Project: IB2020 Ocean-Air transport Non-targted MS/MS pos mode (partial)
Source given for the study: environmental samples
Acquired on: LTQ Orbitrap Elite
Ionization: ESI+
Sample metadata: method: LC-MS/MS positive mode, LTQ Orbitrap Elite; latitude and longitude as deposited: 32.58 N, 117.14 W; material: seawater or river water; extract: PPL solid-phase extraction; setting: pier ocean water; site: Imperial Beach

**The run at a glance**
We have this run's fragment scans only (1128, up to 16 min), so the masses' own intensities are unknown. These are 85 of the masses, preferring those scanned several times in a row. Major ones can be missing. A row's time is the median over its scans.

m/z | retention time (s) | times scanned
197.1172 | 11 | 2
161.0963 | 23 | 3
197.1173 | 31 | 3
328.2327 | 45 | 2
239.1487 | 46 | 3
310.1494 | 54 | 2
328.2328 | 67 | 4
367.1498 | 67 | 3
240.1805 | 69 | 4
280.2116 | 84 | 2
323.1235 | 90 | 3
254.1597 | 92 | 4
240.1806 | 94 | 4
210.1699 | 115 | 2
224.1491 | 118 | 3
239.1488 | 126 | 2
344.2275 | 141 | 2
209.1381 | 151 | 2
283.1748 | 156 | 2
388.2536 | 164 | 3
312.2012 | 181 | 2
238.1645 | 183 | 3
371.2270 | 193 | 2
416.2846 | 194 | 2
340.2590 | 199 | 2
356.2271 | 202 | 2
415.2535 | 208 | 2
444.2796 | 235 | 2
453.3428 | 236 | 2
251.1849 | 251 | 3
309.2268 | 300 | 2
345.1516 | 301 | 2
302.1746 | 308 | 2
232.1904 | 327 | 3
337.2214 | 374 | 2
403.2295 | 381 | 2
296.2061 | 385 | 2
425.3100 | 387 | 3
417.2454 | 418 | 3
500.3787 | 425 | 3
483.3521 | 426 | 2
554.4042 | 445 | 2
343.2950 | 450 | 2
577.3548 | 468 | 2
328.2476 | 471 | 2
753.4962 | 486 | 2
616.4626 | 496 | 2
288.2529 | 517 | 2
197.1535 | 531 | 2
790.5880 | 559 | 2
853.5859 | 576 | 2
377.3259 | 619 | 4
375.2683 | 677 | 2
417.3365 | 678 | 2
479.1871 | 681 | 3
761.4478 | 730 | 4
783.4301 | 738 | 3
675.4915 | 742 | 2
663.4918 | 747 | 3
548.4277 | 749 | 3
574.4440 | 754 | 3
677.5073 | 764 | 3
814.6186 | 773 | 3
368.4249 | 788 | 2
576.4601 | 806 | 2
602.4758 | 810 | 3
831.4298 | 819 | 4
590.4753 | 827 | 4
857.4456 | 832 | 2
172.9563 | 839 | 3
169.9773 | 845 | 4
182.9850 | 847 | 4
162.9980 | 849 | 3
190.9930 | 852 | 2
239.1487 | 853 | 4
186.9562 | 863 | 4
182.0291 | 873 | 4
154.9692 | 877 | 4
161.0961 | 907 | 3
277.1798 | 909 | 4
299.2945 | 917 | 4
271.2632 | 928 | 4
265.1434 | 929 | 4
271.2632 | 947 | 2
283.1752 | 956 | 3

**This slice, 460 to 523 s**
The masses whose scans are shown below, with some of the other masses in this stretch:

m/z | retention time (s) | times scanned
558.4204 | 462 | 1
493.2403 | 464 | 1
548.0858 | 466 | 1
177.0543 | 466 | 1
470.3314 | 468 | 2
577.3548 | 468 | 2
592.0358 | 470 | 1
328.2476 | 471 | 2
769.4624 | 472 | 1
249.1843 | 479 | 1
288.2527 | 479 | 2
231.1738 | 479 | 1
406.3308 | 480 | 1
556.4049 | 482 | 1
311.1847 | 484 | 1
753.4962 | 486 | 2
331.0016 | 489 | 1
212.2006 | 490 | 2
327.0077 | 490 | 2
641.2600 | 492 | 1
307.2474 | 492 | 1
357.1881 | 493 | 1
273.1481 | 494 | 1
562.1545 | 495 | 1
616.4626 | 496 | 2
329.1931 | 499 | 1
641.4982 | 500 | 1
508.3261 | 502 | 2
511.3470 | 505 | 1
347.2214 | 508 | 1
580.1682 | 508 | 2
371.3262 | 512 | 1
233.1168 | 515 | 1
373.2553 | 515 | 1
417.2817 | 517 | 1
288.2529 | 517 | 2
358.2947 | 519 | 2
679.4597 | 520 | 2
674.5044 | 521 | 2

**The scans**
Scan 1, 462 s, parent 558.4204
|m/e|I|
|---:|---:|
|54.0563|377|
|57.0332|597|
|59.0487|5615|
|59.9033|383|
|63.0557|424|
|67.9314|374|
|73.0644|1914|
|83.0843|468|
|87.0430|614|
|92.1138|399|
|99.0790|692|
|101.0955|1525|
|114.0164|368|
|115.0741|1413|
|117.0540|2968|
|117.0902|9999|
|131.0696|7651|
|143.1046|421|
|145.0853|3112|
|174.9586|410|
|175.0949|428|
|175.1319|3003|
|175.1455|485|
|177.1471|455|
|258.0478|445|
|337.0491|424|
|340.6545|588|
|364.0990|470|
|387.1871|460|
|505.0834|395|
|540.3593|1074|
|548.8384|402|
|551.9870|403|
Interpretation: C27H60NO10+; most likely C27H56O10 as [M+NH4]+. No structure assigned. (p = 0.93).
Candidates for C27H56O10 [M+NH4]+, with the chance of each:
- PPG (9), CC(O)COC(C)COC(C)COC(C)COC(C)COC(C)COC(C)COC(C)COC(C)CO: 18%
- other: 82%
Annotated peaks:
- 177.1471 = C9H21O3+
- 175.1319 = C9H19O3+
- 175.0949 = C8H15O4+
- 145.0853 = C7H13O3+
- 131.0696 = C6H11O3+
- 117.0902 = C6H13O2+
- 117.0540 = C5H9O3+
- 115.0741 = C6H11O2+
- 101.0955 = C6H13O+
- 99.0790 = C6H11O+
- 87.0430 = C4H7O2+
- 83.0843 = C6H11+
- 73.0644 = C4H9O+
- 59.0487 = C3H7O+
- 57.0332 = C3H5O+

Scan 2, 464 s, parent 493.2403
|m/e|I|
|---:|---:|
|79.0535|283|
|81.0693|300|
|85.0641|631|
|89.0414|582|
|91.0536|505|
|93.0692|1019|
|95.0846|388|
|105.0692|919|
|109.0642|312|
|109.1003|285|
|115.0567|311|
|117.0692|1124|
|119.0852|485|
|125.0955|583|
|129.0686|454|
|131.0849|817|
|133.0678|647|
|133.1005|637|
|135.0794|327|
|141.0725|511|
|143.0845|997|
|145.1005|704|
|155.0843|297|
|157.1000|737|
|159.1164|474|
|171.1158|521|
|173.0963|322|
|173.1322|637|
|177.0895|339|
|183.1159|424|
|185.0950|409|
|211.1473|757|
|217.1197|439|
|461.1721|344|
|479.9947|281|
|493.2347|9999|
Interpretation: Low-mass fragments fit 173.1322 C13H17+, 171.1158 C13H15+, 159.1164 C12H15+, 145.1005 C11H13+, 143.0845 C11H11+, 135.0794 C9H11O+, 133.1005 C10H13+, 131.0849 C10H11+, 125.0955 C8H13O+, 119.0852 C9H11+, 117.0692 C9H9+, 109.1003 C8H13+, 109.0642 C7H9O+, 105.0692 C8H9+, 95.0846 C7H11+, 93.0692 C7H9+, 91.0536 C7H7+, 85.0641 C5H9O+, 81.0693 C6H9+, 79.0535 C6H7+. Commonly read as 91.0536 (benzyl or tropylium), though other structures fit. Tentative formulas, best first: C30H37O4S+, score 0.23.

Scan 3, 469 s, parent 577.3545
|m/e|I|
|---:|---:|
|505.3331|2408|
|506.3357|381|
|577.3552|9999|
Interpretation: C27H54NaO11+; most likely C27H54O11 as [M+Na]+. No structure assigned. (p = 0.91). Class: Organooxygen compounds. Another ion of the same compound would help confirm this.
Annotated peaks:
- 577.3552 = precursor
- 505.3331 = C24H50NaO9+ (loss of C3H4O2)

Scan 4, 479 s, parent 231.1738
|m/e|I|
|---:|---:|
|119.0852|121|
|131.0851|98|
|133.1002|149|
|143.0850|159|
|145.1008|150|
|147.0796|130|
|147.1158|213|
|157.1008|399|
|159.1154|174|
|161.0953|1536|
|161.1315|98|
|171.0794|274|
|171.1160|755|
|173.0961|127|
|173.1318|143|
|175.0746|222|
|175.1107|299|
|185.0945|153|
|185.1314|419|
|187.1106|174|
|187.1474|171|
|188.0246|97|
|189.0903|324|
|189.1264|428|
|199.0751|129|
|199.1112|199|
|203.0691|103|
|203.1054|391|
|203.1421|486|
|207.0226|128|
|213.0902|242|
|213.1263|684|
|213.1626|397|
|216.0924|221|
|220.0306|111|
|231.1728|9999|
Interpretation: Ion formula C16H23O+; adduct and structure open. (p = 1.00).
Annotated peaks:
- 231.1728 = precursor
- 213.1626 = C16H21+ (loss of H2O)
- 203.1421 = C14H19O+ (loss of C2H4)
- 189.1264 = C13H17O+ (loss of C3H6)
- 187.1474 = C14H19+ (loss of C2H4O)
- 187.1106 = C13H15O+ (loss of C3H8)
- 185.1314 = C14H17+ (loss of C2H6O)
- 175.1107 = C12H15O+ (loss of C4H8)
- 173.1318 = C13H17+ (loss of C3H6O)
- 173.0961 = C12H13O+ (loss of C4H10)
- 171.1160 = C13H15+ (loss of C3H8O)
- 161.1315 = C12H17+ (loss of C4H6O)
- 161.0953 = C11H13O+ (loss of C5H10)
- 159.1154 = C12H15+ (loss of C4H8O)
- 157.1008 = C12H13+ (loss of C4H10O)
- 147.1158 = C11H15+ (loss of C5H8O)
- 147.0796 = C10H11O+ (loss of C6H12)
- 145.1008 = C11H13+ (loss of C5H10O)
- 143.0850 = C11H11+ (loss of C5H12O)
- 133.1002 = C10H13+ (loss of C6H10O)
- 131.0851 = C10H11+
- 119.0852 = C9H11+

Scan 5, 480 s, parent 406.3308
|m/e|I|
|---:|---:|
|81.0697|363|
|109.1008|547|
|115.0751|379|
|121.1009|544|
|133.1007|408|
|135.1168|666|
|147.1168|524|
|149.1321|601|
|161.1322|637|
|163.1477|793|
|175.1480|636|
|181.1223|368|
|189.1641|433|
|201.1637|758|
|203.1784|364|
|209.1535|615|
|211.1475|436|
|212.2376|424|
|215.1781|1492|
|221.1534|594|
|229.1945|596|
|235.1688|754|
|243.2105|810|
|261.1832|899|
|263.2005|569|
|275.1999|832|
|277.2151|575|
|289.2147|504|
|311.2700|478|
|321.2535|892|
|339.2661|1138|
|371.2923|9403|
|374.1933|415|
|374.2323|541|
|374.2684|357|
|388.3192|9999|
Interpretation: C25H44NO3+; most likely C25H43NO3 as [M+H]+. No structure assigned. (p = 0.90). Class: Steroids and steroid derivatives.
Candidates for C25H43NO3 [M+H]+, with the chance of each:
- COC(=O)CCC(C)C1CCC2C3CCC4CC(N)CCC4(C)C3CC(O)C12C (in silico): 11%
- COC(=O)CCC(C)C1CCC2C3C(O)CC4CC(N)CCC4(C)C3CCC12C: 4%
- COC(=O)CCC(C)C1CCC2C3CCC4CC(O)CCC4(C)C3CC(N)C12C: 3%
- other: 82%
Annotated peaks:
- 388.3192 = C25H42NO2+ (loss of H2O)
- 371.2923 = C25H39O2+ (loss of H2O + NH3)
- 339.2661 = C24H35O+
- 289.2147 = C19H29O2+
- 277.2151 = C18H29O2+
- 275.1999 = C18H27O2+
- 261.1832 = C17H25O2+
- 243.2105 = C18H27+
- 235.1688 = C15H23O2+
- 229.1945 = C17H25+
- 221.1534 = C14H21O2+
- 215.1781 = C16H23+
- 211.1475 = C16H19+
- 209.1535 = C13H21O2+
- 201.1637 = C15H21+
- 175.1480 = C13H19+
- 163.1477 = C12H19+
- 161.1322 = C12H17+
- 149.1321 = C11H17+
- 147.1168 = C11H15+
- 135.1168 = C10H15+
- 133.1007 = C10H13+
- 121.1009 = C9H13+
- 109.1008 = C8H13+

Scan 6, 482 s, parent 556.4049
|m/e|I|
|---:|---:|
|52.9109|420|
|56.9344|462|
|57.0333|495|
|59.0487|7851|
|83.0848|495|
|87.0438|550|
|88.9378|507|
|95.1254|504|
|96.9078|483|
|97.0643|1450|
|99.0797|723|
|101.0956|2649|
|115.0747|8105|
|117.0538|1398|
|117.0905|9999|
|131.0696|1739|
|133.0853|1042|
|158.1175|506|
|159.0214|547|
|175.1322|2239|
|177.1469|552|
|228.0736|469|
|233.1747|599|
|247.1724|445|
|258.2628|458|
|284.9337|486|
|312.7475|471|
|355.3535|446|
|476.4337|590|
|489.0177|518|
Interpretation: C27H58NO10+; most likely C27H54O10 as [M+NH4]+. No structure assigned. (p = 0.91). Class: Organooxygen compounds.
Candidates for C27H54O10 [M+NH4]+, with the chance of each:
- CC(O)COC(C)COC(C)COC(C)COC(C)COC(C)COC(C)COC(C)COCC1CO1 (in silico): 11%
- CC(CO)OCC(C)OCC(C)OCC(C)OCC(C)OCC(C)OCC(C)OCC(C)OCC1CO1 (in silico): 3%
- other: 86%
Annotated peaks:
- 177.1469 = C9H21O3+
- 175.1322 = C9H19O3+
- 158.1175 = C8H16NO2+
- 133.0853 = C6H13O3+
- 131.0696 = C6H11O3+
- 117.0905 = C6H13O2+
- 117.0538 = C5H9O3+
- 115.0747 = C6H11O2+
- 101.0956 = C6H13O+
- 99.0797 = C6H11O+
- 97.0643 = C6H9O+
- 87.0438 = C4H7O2+
- 83.0848 = C6H11+
- 59.0487 = C3H7O+
- 57.0333 = C3H5O+

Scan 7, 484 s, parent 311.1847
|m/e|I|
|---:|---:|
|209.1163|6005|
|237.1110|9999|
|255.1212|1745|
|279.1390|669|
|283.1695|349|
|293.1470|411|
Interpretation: Ion formula probably C17H27O5+. (p = 0.83).
Annotated peaks:
- 255.1212 = C13H19O5+ (loss of C4H8)
- 237.1110 = C13H17O4+ (loss of C4H10O)
- 209.1163 = C12H17O3+

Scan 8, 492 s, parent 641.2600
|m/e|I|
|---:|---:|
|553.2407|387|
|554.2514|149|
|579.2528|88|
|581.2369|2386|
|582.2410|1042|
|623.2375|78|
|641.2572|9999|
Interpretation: C35H37N4O8+; most likely C35H36N4O8 as [M+H]+. No structure assigned. (p = 0.81). Class: Tetrapyrroles and derivatives.
Annotated peaks:
- 641.2572 = precursor
- 581.2369 = C33H33N4O6+ (loss of C2H4O2)
- 554.2514 = C34H36NO6+ (loss of CHN3O2)
- 553.2407 = C32H33N4O5+ (loss of C3H4O3)

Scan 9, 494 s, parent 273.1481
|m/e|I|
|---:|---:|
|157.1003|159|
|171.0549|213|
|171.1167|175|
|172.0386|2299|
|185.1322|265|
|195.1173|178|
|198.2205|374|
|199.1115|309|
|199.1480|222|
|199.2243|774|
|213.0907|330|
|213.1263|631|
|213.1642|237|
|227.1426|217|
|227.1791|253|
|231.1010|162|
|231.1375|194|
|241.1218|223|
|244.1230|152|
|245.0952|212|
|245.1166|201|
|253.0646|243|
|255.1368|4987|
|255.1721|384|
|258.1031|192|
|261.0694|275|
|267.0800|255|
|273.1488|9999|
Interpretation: C17H21O3+; most likely C17H20O3 as [M+H]+. No structure assigned. A better scan would help confirm this. (p = 0.72).
Annotated peaks:
- 273.1488 = precursor
- 255.1368 = C17H19O2+ (loss of H2O)
- 245.1166 = C15H17O3+ (loss of C2H4)
- 241.1218 = C16H17O2+ (loss of CH4O)
- 227.1426 = C16H19O+ (loss of CH2O2)
- 213.1263 = C15H17O+ (loss of C2H4O2)
- 213.0907 = C14H13O2+ (loss of C3H8O)
- 199.1480 = C15H19+ (loss of C2H2O3)
- 199.1115 = C14H15O+ (loss of C3H6O2)
- 185.1322 = C14H17+ (loss of C3H4O3)

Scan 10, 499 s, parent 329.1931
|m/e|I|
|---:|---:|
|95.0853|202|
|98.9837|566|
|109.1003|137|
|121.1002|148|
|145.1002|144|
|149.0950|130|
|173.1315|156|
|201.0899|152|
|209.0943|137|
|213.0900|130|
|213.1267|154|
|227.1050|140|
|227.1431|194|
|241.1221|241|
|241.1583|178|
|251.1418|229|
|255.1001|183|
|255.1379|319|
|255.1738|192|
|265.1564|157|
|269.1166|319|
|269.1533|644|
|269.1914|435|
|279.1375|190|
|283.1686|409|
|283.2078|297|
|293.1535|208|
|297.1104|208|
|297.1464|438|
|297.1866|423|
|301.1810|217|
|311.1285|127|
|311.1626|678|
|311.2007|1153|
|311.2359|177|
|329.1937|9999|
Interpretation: Low-mass fragments fit 173.1315 C13H17+, 149.0950 C10H13O+, 145.1002 C11H13+, 121.1002 C9H13+, 109.1003 C8H13+, 95.0853 C7H11+.

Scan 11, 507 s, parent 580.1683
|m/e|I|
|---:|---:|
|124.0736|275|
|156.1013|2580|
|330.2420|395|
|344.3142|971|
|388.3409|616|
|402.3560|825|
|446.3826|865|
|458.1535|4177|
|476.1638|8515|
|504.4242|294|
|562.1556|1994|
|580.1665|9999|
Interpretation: Precursor loses H2O to 562.1556. Low-mass fragments fit 156.1013 C8H14NO2+.

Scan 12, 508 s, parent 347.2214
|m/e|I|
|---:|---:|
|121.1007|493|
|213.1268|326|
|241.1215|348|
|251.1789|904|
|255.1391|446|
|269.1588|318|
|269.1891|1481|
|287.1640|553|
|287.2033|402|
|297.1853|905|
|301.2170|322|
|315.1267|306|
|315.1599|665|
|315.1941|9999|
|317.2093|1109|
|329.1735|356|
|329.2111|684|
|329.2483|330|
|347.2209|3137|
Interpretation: C21H31O4+; most likely C21H30O4 as [M+H]+. No structure assigned. (p = 0.91).
Annotated peaks:
- 347.2209 = precursor
- 317.2093 = C20H29O3+ (loss of CH2O)
- 315.1941 = C20H27O3+ (loss of CH4O)
- 269.1891 = C19H25O+ (loss of C2H6O3)
- 251.1789 = C19H23+
- 121.1007 = C9H13+

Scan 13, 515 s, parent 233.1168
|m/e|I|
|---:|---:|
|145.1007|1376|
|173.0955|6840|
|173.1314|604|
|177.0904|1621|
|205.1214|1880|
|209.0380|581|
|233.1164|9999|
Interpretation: Ion formula C14H17O3+; adduct and structure open. (p = 1.00).
Annotated peaks:
- 233.1164 = precursor
- 205.1214 = C13H17O2+ (loss of CO)
- 177.0904 = C11H13O2+ (loss of C3H4O)
- 173.0955 = C12H13O+ (loss of C2H4O2)
- 145.1007 = C11H13+ (loss of C3H4O3)

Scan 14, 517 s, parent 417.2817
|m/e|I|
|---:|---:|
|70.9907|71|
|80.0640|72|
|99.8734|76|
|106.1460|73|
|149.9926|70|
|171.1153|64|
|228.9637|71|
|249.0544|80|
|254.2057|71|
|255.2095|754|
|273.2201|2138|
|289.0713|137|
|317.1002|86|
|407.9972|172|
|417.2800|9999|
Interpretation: C20H42NaO7+; most likely C20H42O7 as [M+Na]+. No structure assigned. (p = 0.92). Class: Organooxygen compounds. Another ion of the same compound would help confirm this.
Annotated peaks:
- 417.2800 = precursor
- 273.2201 = C19H29O+

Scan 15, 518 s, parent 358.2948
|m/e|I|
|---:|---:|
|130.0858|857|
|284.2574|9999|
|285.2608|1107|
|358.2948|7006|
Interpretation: Ion formula probably C20H40NO4+. (p = 0.71).
Annotated peaks:
- 358.2948 = precursor
- 284.2574 = C17H34NO2+ (loss of C3H6O2)
- 130.0858 = C6H12NO2+

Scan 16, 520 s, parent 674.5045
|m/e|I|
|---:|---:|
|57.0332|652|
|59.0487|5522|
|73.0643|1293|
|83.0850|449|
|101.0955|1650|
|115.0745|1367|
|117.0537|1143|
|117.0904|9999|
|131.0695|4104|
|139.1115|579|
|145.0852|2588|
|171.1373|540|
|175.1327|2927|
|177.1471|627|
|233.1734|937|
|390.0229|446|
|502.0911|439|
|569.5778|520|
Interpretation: [M+NH4]+ of C33H68O12, probably PPG (11), CC(O)COC(C)COC(C)COC(C)COC(C)COC(C)COC(C)COC(C)COC(C)COC(C)COC(C)CO. (p = 0.87). Class: Organooxygen compounds.
Candidates for C33H68O12 [M+NH4]+, with the chance of each:
- PPG (11), CC(O)COC(C)COC(C)COC(C)COC(C)COC(C)COC(C)COC(C)COC(C)COC(C)COC(C)CO: 87%
- other: 13%
Annotated peaks:
- 233.1734 = C12H25O4+
- 177.1471 = C9H21O3+
- 175.1327 = C9H19O3+
- 171.1373 = C10H19O2+
- 145.0852 = C7H13O3+
- 139.1115 = C9H15O+
- 131.0695 = C6H11O3+
- 117.0904 = C6H13O2+
- 117.0537 = C5H9O3+
- 115.0745 = C6H11O2+
- 101.0955 = C6H13O+
- 83.0850 = C6H11+
- 73.0643 = C4H9O+
- 59.0487 = C3H7O+
- 57.0332 = C3H5O+

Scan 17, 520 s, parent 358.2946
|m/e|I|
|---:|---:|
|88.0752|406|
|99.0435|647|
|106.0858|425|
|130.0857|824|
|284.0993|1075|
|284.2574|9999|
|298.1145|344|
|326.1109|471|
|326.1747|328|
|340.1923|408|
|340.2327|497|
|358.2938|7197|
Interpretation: Ion formula probably C20H40NO4+. A better scan would help confirm this. (p = 0.69).
Annotated peaks:
- 358.2938 = precursor
- 284.2574 = C17H34NO2+ (loss of C3H6O2)
- 130.0857 = C6H12NO2+
- 106.0858 = C4H12NO2+
- 99.0435 = C5H7O2+
- 88.0752 = C4H10NO+

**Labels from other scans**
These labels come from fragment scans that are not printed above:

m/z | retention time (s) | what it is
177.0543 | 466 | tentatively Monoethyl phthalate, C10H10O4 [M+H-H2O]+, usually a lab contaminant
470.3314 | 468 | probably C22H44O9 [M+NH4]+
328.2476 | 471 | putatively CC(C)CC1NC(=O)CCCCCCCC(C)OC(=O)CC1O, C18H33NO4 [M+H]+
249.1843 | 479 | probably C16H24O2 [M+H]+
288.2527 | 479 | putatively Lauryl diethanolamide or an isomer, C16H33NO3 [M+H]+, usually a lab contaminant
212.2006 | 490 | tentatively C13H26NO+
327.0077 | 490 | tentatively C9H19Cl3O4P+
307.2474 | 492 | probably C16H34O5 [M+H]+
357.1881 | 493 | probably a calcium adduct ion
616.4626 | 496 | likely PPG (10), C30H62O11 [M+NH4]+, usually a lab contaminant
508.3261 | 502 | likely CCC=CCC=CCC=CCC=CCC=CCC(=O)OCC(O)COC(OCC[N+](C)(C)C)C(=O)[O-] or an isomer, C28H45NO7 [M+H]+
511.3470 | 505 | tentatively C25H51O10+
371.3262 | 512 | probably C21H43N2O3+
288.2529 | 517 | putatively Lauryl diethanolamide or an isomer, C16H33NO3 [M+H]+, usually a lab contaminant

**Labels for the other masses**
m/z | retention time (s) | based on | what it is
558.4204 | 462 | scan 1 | probably C27H56O10 [M+NH4]+
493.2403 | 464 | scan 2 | not assigned
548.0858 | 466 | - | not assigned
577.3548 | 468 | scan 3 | probably C27H54O11 [M+Na]+
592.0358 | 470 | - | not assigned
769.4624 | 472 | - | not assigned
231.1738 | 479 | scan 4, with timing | probably [M+H-H2O]+ of the molecule that gives 249.1843 (C16H24O2)
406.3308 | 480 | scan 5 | probably C25H43NO3 [M+H]+
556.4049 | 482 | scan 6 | probably C27H54O10 [M+NH4]+
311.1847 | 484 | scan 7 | tentatively C17H27O5+
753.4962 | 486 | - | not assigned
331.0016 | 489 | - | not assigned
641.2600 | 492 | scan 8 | probably C35H36N4O8 [M+H]+
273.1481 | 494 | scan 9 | probably C17H20O3 [M+H]+
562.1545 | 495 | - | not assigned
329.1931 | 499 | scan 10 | not assigned
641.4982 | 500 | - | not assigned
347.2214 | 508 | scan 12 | probably C21H30O4 [M+H]+
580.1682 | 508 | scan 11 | not assigned
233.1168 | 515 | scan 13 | C14H17O3+
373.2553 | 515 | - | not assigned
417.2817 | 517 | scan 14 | probably C20H42O7 [M+Na]+
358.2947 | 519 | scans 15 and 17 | tentatively C20H40NO4+
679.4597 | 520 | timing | probably [M+Na]+ of the molecule that gives 674.5044 (likely PPG (11)), usually a lab contaminant
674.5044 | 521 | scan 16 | likely PPG (11), C33H68O12 [M+NH4]+, usually a lab contaminant

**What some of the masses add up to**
- At 479 s, 2 masses probably come from one molecule, C16H24O2: 249.1843 [M+H]+ and 231.1738 [M+H-H2O]+.
- At 521 s, 2 masses probably come from one molecule, likely PPG (11) (C33H68O12), usually a lab contaminant: 674.5044 [M+NH4]+ and 679.4597 [M+Na]+.